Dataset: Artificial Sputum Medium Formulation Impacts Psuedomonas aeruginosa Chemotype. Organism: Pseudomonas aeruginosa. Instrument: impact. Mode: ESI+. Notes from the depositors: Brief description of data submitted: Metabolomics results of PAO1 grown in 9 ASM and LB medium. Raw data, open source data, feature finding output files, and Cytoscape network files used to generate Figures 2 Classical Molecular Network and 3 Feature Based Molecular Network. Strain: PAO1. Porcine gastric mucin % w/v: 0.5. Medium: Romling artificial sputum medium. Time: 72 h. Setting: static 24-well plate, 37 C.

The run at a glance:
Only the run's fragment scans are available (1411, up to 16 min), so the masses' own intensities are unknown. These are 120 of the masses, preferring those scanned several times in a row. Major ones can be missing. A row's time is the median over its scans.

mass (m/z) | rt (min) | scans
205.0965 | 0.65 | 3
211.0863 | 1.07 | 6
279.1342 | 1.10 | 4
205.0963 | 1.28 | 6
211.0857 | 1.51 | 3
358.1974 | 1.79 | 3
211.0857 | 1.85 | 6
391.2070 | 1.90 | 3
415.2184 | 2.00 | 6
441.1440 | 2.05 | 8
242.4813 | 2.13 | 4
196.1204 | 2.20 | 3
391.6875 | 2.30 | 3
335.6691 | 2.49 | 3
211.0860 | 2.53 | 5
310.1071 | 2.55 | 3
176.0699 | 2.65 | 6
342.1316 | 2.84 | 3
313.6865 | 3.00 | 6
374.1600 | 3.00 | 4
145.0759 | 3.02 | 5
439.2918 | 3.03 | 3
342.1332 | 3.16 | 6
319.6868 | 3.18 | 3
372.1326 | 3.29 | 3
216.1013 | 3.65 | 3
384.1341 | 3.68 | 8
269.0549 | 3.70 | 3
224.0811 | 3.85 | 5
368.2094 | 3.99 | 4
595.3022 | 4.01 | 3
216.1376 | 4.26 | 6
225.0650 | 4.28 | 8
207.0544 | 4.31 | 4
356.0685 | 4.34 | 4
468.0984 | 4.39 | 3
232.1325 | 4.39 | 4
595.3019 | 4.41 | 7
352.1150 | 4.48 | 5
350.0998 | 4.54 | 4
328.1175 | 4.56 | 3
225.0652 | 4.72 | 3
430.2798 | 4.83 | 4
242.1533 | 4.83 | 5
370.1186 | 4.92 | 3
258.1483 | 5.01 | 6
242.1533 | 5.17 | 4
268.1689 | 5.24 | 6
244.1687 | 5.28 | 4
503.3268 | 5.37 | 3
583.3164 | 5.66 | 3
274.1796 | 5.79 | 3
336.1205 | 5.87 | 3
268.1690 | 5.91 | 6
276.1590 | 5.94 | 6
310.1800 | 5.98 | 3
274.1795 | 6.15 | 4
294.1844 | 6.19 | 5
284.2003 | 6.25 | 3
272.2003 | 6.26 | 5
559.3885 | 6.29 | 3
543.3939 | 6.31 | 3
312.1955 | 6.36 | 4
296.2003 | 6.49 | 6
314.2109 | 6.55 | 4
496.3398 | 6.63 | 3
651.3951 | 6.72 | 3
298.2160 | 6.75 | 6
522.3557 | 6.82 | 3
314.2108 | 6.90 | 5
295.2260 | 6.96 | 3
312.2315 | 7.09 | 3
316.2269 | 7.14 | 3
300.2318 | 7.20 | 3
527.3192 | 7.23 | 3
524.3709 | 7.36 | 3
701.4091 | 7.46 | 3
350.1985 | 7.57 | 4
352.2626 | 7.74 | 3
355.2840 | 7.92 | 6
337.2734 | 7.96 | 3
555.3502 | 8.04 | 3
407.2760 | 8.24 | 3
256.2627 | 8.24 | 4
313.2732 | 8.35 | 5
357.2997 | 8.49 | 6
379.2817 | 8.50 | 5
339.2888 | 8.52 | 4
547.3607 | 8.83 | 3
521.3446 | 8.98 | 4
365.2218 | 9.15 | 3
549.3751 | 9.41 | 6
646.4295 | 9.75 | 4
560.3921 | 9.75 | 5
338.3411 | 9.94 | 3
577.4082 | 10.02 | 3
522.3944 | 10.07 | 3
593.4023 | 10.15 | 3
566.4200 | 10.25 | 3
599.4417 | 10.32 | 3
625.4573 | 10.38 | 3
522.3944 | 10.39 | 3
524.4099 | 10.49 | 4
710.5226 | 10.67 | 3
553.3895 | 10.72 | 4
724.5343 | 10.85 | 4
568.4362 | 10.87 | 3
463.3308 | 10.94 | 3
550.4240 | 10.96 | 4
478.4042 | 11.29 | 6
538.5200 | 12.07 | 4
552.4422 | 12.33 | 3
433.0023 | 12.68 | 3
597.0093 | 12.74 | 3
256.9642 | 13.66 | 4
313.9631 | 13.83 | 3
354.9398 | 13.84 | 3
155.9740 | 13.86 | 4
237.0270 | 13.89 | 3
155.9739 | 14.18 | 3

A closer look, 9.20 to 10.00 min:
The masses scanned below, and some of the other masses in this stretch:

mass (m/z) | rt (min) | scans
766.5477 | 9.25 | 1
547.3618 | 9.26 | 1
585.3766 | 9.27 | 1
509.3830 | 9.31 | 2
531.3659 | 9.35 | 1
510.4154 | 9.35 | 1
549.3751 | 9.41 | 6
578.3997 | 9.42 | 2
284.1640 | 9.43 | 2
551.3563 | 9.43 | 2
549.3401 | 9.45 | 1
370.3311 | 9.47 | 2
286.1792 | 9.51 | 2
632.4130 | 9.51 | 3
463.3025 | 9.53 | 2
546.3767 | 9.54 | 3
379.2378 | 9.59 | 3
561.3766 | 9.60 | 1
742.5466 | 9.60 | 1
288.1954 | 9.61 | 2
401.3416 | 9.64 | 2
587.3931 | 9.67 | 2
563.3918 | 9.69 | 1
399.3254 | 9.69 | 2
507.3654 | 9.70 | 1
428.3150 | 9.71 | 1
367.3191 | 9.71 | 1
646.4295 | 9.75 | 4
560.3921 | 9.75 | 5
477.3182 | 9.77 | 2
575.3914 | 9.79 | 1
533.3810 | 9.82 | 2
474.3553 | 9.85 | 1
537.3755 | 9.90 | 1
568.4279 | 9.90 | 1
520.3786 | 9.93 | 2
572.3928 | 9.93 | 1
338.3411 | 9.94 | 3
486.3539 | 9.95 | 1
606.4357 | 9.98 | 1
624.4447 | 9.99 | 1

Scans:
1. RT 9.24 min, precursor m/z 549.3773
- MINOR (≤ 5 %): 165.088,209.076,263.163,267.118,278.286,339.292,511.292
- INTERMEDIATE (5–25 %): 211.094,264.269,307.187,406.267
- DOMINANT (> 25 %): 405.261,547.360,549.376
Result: Ion formula probably C32H53O7+.

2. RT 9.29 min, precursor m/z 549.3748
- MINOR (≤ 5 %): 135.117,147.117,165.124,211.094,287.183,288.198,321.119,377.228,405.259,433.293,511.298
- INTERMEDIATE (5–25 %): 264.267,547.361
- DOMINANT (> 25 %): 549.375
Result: Ion formula probably C32H53O7+. A better scan would help confirm this.

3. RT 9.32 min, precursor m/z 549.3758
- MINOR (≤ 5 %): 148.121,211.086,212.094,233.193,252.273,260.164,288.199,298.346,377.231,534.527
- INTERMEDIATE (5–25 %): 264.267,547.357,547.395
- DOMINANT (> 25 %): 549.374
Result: Ion formula probably C32H53O7+. A better scan would help confirm this.

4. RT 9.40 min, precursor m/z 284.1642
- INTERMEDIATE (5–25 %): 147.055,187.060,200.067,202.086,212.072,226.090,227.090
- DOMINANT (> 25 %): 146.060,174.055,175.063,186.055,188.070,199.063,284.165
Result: Ion formula probably C18H22NO2+. The call may need more than this one scan. Confidence 0.56.
Peak formulas, by exact mass: 284.165 C18H22NO2+ precursor; 212.072 C13H10NO2+ (C5H12 lost); 202.086 C12H12NO2+ (C6H10 lost); 188.070 C11H10NO2+ (C7H12 lost); 186.055 C11H8NO2+ (C7H14 lost); 174.055 C10H8NO2+ (C8H14 lost); 146.060 C9H8NO+ (C9H14O lost)

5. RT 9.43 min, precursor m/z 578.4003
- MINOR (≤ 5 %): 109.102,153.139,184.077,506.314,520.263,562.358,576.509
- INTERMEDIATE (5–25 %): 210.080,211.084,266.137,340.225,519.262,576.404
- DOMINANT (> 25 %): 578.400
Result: By mass alone: 153.139 C9H17N2+, 109.102 C8H13+.

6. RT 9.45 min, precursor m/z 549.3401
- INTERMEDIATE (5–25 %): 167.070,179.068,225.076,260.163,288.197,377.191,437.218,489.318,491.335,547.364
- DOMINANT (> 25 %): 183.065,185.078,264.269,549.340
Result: Losses from the precursor: C2H4O2 to 489.318.

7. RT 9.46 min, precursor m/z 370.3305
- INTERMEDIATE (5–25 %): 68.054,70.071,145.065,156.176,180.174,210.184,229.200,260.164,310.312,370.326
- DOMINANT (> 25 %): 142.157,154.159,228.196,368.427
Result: By mass alone: 156.176 C10H22N+, 154.159 C10H20N+.

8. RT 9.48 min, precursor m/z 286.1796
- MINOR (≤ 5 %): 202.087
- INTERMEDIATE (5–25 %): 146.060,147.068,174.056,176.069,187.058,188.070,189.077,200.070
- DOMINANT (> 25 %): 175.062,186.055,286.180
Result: C18H24NO2+; most likely C18H23NO2 as [M+H]+. No structure assigned. Confidence 0.95. Likely class: Quinolines and derivatives.
Peak formulas, by exact mass: 286.180 C18H24NO2+ precursor; 202.087 C12H12NO2+ (C6H12 lost); 200.070 C12H10NO2+ (C6H14 lost); 188.070 C11H10NO2+ (C7H14 lost); 186.055 C11H8NO2+ (C7H16 lost); 174.056 C10H8NO2+ (C8H16 lost); 146.060 C9H8NO+ (C9H16O lost)

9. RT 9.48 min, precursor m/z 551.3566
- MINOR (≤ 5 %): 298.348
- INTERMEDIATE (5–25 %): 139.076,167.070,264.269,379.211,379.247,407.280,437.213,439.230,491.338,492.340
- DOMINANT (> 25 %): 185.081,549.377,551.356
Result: Ion formula probably C31H51O8+. A better scan would help confirm this. Confidence 0.75.
Peak formulas, by exact mass: 551.356 C31H51O8+ precursor; 491.338 C29H47O6+ (C2H4O2 lost); 439.230 C23H35O8+ (C8H16 lost); 437.213 C23H33O8+ (C8H18 lost); 407.280 C24H39O5+ (C7H12O3 lost); 379.247 C22H35O5+ (C9H16O3 lost); 379.211 C21H31O6+ (C10H20O2 lost); 185.081 C9H13O4+; 167.070 C9H11O3+; 139.076 C8H11O2+

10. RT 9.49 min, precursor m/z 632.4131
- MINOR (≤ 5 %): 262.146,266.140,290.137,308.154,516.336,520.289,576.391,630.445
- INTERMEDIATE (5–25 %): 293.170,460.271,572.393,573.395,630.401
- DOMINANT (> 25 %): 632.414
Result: Losses from the precursor: C2H4O2 to 572.393.

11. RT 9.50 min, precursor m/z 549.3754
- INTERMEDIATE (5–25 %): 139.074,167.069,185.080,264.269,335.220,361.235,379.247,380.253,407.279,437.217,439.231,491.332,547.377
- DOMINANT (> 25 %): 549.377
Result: No confident match or formula.

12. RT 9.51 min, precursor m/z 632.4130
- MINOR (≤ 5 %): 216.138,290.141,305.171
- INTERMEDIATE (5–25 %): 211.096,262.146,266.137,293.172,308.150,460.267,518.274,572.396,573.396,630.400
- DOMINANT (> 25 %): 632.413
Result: Ion formula probably C36H58NO8+. Confidence 0.52.
Peak formulas, by exact mass: 632.413 C36H58NO8+ precursor; 572.396 C34H54NO6+ (C2H4O2 lost); 518.274 C28H40NO8+ (C8H18 lost); 460.267 C26H38NO6+ (C10H20O2 lost); 308.150 C16H22NO5+; 293.172 C17H25O4+; 290.141 C16H20NO4+; 266.137 C14H20NO4+; 216.138 C14H18NO+; 211.096 C11H15O4+

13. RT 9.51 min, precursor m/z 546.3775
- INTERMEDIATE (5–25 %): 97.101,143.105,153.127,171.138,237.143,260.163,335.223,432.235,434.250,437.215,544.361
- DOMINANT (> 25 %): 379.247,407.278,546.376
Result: Candidate ion formulas, none certain: C32H52NO6+, score 0.59. Under C32H52NO6+: fragment formulas: 434.250 C24H36NO6+, 432.235 C24H34NO6+, 407.278 C24H39O5+, 379.247 C22H35O5+, 335.223 C20H31O4+, 260.163 C16H22NO2+, 171.138 C10H19O2+, 153.127 C10H17O+, 97.101 C7H13+.

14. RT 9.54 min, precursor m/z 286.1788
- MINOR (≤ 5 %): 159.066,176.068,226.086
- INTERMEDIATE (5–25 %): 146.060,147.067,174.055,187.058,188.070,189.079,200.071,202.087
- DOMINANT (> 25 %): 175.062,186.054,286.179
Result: C18H24NO2+; most likely C18H23NO2 as [M+H]+. No structure assigned. Confidence 0.95. Likely class: Quinolines and derivatives.
Candidates for C18H23NO2 [M+H]+, with the chance of each: 18% 1-hydroxy-2-(non-1-en-1-yl)quinolin-4-one, CCCCCCCC=Cc1cc(=O)c2ccccc2n1O; 3% CCCCCCCC=Cc1[nH]c2ccccc2c(=O)c1O (in silico); 79% other
Peak formulas, by exact mass: 202.087 C12H12NO2+ (C6H12 lost); 200.071 C12H10NO2+ (C6H14 lost); 188.070 C11H10NO2+ (C7H14 lost); 186.054 C11H8NO2+ (C7H16 lost); 174.055 C10H8NO2+ (C8H16 lost); 146.060 C9H8NO+ (C9H16O lost)

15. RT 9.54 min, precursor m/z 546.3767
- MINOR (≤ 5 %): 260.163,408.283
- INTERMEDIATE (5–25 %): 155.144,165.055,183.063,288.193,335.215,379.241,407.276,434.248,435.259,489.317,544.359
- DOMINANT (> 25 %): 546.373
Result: No annotation.

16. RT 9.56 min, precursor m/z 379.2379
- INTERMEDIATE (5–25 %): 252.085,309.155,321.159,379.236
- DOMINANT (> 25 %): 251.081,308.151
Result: Tentatively 1,4-bis(pentylamino)anthracene-9,10-dione, CCCCCNc1ccc(NCCCCC)c2c1C(=O)c1ccccc1C2=O (C24H30N2O2, [M+H]+). Confidence 0.51. Likely class: Anthracenes.
Candidates for C24H30N2O2 [M+H]+, with the chance of each: 51% 1,4-bis(pentylamino)anthracene-9,10-dione, CCCCCNc1ccc(NCCCCC)c2c1C(=O)c1ccccc1C2=O; 10% 1,4-bis(3-methylbutylamino)anthracene-9,10-dione, CC(C)CCNc1ccc(NCCC(C)C)c2c1C(=O)c1ccccc1C2=O; 39% other
Peak formulas, by exact mass: 379.236 C24H31N2O2+ precursor; 321.159 C20H21N2O2+ (C4H10 lost); 251.081 C15H11N2O2+ (C9H20 lost)

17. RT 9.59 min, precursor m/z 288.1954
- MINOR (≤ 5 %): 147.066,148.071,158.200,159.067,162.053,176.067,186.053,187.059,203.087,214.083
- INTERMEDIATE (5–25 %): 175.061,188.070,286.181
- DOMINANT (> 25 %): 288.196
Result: The ion is C18H26NO2+. Confidence 0.98. Likely class: Quinolines and derivatives.
Peak formulas, by exact mass: 288.196 C18H26NO2+ precursor; 188.070 C11H10NO2+ (C7H16 lost)

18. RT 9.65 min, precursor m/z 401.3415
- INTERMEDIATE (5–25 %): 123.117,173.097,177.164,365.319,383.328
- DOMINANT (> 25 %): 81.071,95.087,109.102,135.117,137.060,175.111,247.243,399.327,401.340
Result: The ion is C27H45O2+. Confidence 1.00. Likely class: Steroids and steroid derivatives.
Peak formulas, by exact mass: 401.340 C27H45O2+ precursor; 383.328 C27H43O+ (H2O lost); 365.319 C27H41+ (2 H2O lost); 247.243 C18H31+ (C9H14O2 lost); 177.164 C13H21+; 175.111 C12H15O+; 173.097 C12H13O+; 137.060 C8H9O2+; 135.117 C10H15+; 123.117 C9H15+; 109.102 C8H13+; 95.087 C7H11+; 81.071 C6H9+

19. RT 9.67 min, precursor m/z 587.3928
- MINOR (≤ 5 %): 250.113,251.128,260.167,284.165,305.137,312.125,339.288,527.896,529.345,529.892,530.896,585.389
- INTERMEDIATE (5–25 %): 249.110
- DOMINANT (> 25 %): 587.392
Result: Ion formula probably C33H56NaO7+. A better scan would help confirm this.

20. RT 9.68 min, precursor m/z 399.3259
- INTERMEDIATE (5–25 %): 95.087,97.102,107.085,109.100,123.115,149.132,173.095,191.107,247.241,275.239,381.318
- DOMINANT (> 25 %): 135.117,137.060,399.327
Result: The ion is C27H43O2+. Confidence 1.00. Likely class: Steroids and steroid derivatives.
Candidates for C27H42O2 [M+H]+, with the chance of each: 9% CC(C)CCCC(C)C1CCC2C3CCC4=CC(=O)C(O)=CC4(C)C3CCC12C; 5% Cholest-4-ene-3,6-dione, (8x,9x,14x)-, CC(C)CCCC(C)C1CCC2C3CC(=O)C4=CC(=O)CCC4(C)C3CCC12C; 4% CC(CCCC(C)(C)O)C1CCC2C3CC=C4CC(=O)C=CC4(C)C3CCC12C; 4% CC(C)CCCC(C)C1CCC2C3CCC45OC4C(=O)C=CC5(C)C3CCC12C; 3% CC(C)CCCC(C)C1CCC2C3CCC4=CC(=O)CC(=O)C4(C)C3CCC12C (in silico); 75% other
Peak formulas, by exact mass: 399.327 C27H43O2+ precursor; 381.318 C27H41O+ (H2O lost); 247.241 C18H31+ (C9H12O2 lost); 191.107 C12H15O2+; 173.095 C12H13O+; 149.132 C11H17+; 137.060 C8H9O2+; 135.117 C10H15+; 109.100 C8H13+; 107.085 C8H11+

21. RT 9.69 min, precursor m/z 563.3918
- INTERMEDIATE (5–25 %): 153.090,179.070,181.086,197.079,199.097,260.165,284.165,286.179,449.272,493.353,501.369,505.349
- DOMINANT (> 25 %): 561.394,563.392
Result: No confident match or formula.

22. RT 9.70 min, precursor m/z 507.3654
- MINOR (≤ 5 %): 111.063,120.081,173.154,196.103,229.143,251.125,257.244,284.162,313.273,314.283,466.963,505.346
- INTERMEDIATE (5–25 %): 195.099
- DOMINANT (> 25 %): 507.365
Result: Ion formula probably C28H52NaO6+.
Peak formulas, by exact mass: 507.365 C28H52NaO6+ precursor; 313.273 C19H37O3+ (C9H15NaO3 lost); 251.125 C12H20NaO4+; 229.143 C12H21O4+; 195.099 C9H16NaO3+; 173.154 C10H21O2+

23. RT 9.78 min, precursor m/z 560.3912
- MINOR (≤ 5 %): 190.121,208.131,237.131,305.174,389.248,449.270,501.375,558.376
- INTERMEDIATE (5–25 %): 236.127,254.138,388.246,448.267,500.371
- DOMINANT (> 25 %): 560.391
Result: C31H55NNaO6+; most likely C31H55NO6 as [M+Na]+. No structure assigned. Confidence 0.83.
Peak formulas, by exact mass: 560.391 C31H55NNaO6+ precursor; 500.371 C29H51NNaO4+ (C2H4O2 lost); 448.267 C23H39NNaO6+ (C8H16 lost); 388.246 C21H35NNaO4+ (C10H20O2 lost); 208.131 C10H19NNaO2+

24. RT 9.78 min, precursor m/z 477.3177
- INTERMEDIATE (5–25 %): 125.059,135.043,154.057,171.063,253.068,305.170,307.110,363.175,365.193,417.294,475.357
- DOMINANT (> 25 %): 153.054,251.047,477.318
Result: C26H46NaO6+; most likely C26H46O6 as [M+Na]+. No structure assigned. A better scan would help confirm this. Confidence 0.84.
Peak formulas, by exact mass: 477.318 C26H46NaO6+ precursor; 417.294 C24H42NaO4+ (C2H4O2 lost); 365.193 C18H30NaO6+ (C8H16 lost); 363.175 C18H28NaO6+ (C8H18 lost); 305.170 C16H26NaO4+ (C10H20O2 lost); 253.068 C10H14NaO6+; 171.063 C6H12NaO4+; 153.054 C8H9O3+; 135.043 C8H7O2+; 125.059 C7H9O2+

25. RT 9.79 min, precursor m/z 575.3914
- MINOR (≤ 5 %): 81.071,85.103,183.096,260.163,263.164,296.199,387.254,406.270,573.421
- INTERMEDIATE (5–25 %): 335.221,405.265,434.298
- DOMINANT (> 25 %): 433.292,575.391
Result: By mass alone: 81.071 C6H9+.

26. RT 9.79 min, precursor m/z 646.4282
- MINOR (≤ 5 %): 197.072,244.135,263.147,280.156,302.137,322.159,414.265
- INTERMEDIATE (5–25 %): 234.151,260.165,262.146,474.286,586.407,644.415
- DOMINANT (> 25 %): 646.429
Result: Ion formula probably C35H61NNaO8+. A better scan would help confirm this. Confidence 0.76.
Peak formulas, by exact mass: 646.429 C35H61NNaO8+ precursor; 586.407 C33H57NNaO6+ (C2H4O2 lost); 474.286 C25H41NNaO6+ (C10H20O2 lost); 414.265 C23H37NNaO4+; 280.156 C15H22NO4+; 262.146 C15H20NO3+; 260.165 C16H22NO2+; 234.151 C14H20NO2+

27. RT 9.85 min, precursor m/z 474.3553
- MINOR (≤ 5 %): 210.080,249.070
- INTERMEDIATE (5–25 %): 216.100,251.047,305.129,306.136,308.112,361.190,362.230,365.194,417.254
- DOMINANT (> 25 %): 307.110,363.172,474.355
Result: Ion formula probably C29H48NO4+. A better scan would help confirm this.

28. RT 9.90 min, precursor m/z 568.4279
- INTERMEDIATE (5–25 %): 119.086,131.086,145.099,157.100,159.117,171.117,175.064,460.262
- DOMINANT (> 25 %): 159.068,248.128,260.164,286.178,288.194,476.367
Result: By mass alone: 171.117 C13H15+, 159.117 C12H15+, 131.086 C10H11+, 119.086 C9H11+.

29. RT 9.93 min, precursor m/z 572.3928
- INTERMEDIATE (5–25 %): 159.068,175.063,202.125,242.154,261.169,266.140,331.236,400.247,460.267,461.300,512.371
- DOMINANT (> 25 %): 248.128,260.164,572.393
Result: Losses from the precursor: C2H4O2 to 512.371. Candidate ion formulas, none certain: C34H54NO6+, score 0.56. Under C34H54NO6+: assigned product ions: 512.371 C32H50NO4+, 460.267 C26H38NO6+, 400.247 C24H34NO4+, 266.140 C14H20NO4+, 260.164 C16H22NO2+, 248.128 C14H18NO3+, 242.154 C16H20NO+.

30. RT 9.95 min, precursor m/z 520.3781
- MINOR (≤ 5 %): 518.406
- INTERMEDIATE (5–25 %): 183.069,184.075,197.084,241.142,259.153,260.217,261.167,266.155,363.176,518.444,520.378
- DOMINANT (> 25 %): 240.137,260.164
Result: Candidate ion formulas, none certain: C27H55NO6P+, score 0.09.

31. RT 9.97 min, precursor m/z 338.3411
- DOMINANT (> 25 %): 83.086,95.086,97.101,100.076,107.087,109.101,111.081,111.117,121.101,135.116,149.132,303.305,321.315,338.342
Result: C22H44NO+; most likely C22H43NO as [M+H]+. No structure assigned. Confidence 0.96. Likely class: Fatty Acyls.
Peak formulas, by exact mass: 338.342 C22H44NO+ precursor; 321.315 C22H41O+ (NH3 lost); 303.305 C22H39+ (H2O + NH3 lost); 149.132 C11H17+; 135.116 C10H15+; 121.101 C9H13+; 111.117 C8H15+; 111.081 C7H11O+; 109.101 C8H13+; 107.087 C8H11+; 100.076 C5H10NO+; 97.101 C7H13+; 95.086 C7H11+; 83.086 C6H11+

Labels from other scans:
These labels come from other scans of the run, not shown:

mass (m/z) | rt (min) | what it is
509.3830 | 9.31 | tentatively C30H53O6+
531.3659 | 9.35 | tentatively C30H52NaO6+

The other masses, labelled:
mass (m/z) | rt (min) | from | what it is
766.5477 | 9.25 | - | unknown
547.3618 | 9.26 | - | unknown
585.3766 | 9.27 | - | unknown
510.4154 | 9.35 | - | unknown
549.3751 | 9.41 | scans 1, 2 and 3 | tentatively C32H53O7+
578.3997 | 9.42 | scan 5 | unknown
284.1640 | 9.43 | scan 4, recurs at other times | tentatively C18H22NO2+ (perhaps background, or a peak's tail)
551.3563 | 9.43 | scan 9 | tentatively C31H51O8+
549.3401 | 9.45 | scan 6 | unknown
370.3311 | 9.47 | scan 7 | unknown
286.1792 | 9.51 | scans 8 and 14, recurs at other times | probably C18H23NO2 [M+H]+ (perhaps background, or a peak's tail)
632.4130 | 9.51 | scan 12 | tentatively C36H58NO8+
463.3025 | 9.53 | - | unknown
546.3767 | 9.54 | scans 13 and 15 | unknown
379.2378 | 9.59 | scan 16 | tentatively 1,4-bis(pentylamino)anthracene-9,10-dione, C24H30N2O2 [M+H]+, usually a lab contaminant
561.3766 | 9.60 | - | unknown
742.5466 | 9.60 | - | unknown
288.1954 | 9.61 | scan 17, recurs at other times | C18H26NO2+ (perhaps background, or a peak's tail)
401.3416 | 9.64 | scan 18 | C27H45O2+
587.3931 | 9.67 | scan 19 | tentatively C33H56NaO7+
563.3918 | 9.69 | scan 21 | unknown
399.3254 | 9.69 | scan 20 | C27H43O2+
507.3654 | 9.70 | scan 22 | tentatively C28H52NaO6+
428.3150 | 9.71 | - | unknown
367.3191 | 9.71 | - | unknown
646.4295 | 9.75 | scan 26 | tentatively C35H61NNaO8+
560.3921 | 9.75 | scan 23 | probably C31H55NO6 [M+Na]+
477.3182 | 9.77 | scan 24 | probably C26H46O6 [M+Na]+
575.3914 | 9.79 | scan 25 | unknown
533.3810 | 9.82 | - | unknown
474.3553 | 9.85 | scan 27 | tentatively C29H48NO4+
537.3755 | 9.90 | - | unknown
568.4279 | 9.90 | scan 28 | unknown
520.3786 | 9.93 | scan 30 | unknown
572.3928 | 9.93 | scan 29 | unknown
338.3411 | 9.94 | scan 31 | probably C22H43NO [M+H]+
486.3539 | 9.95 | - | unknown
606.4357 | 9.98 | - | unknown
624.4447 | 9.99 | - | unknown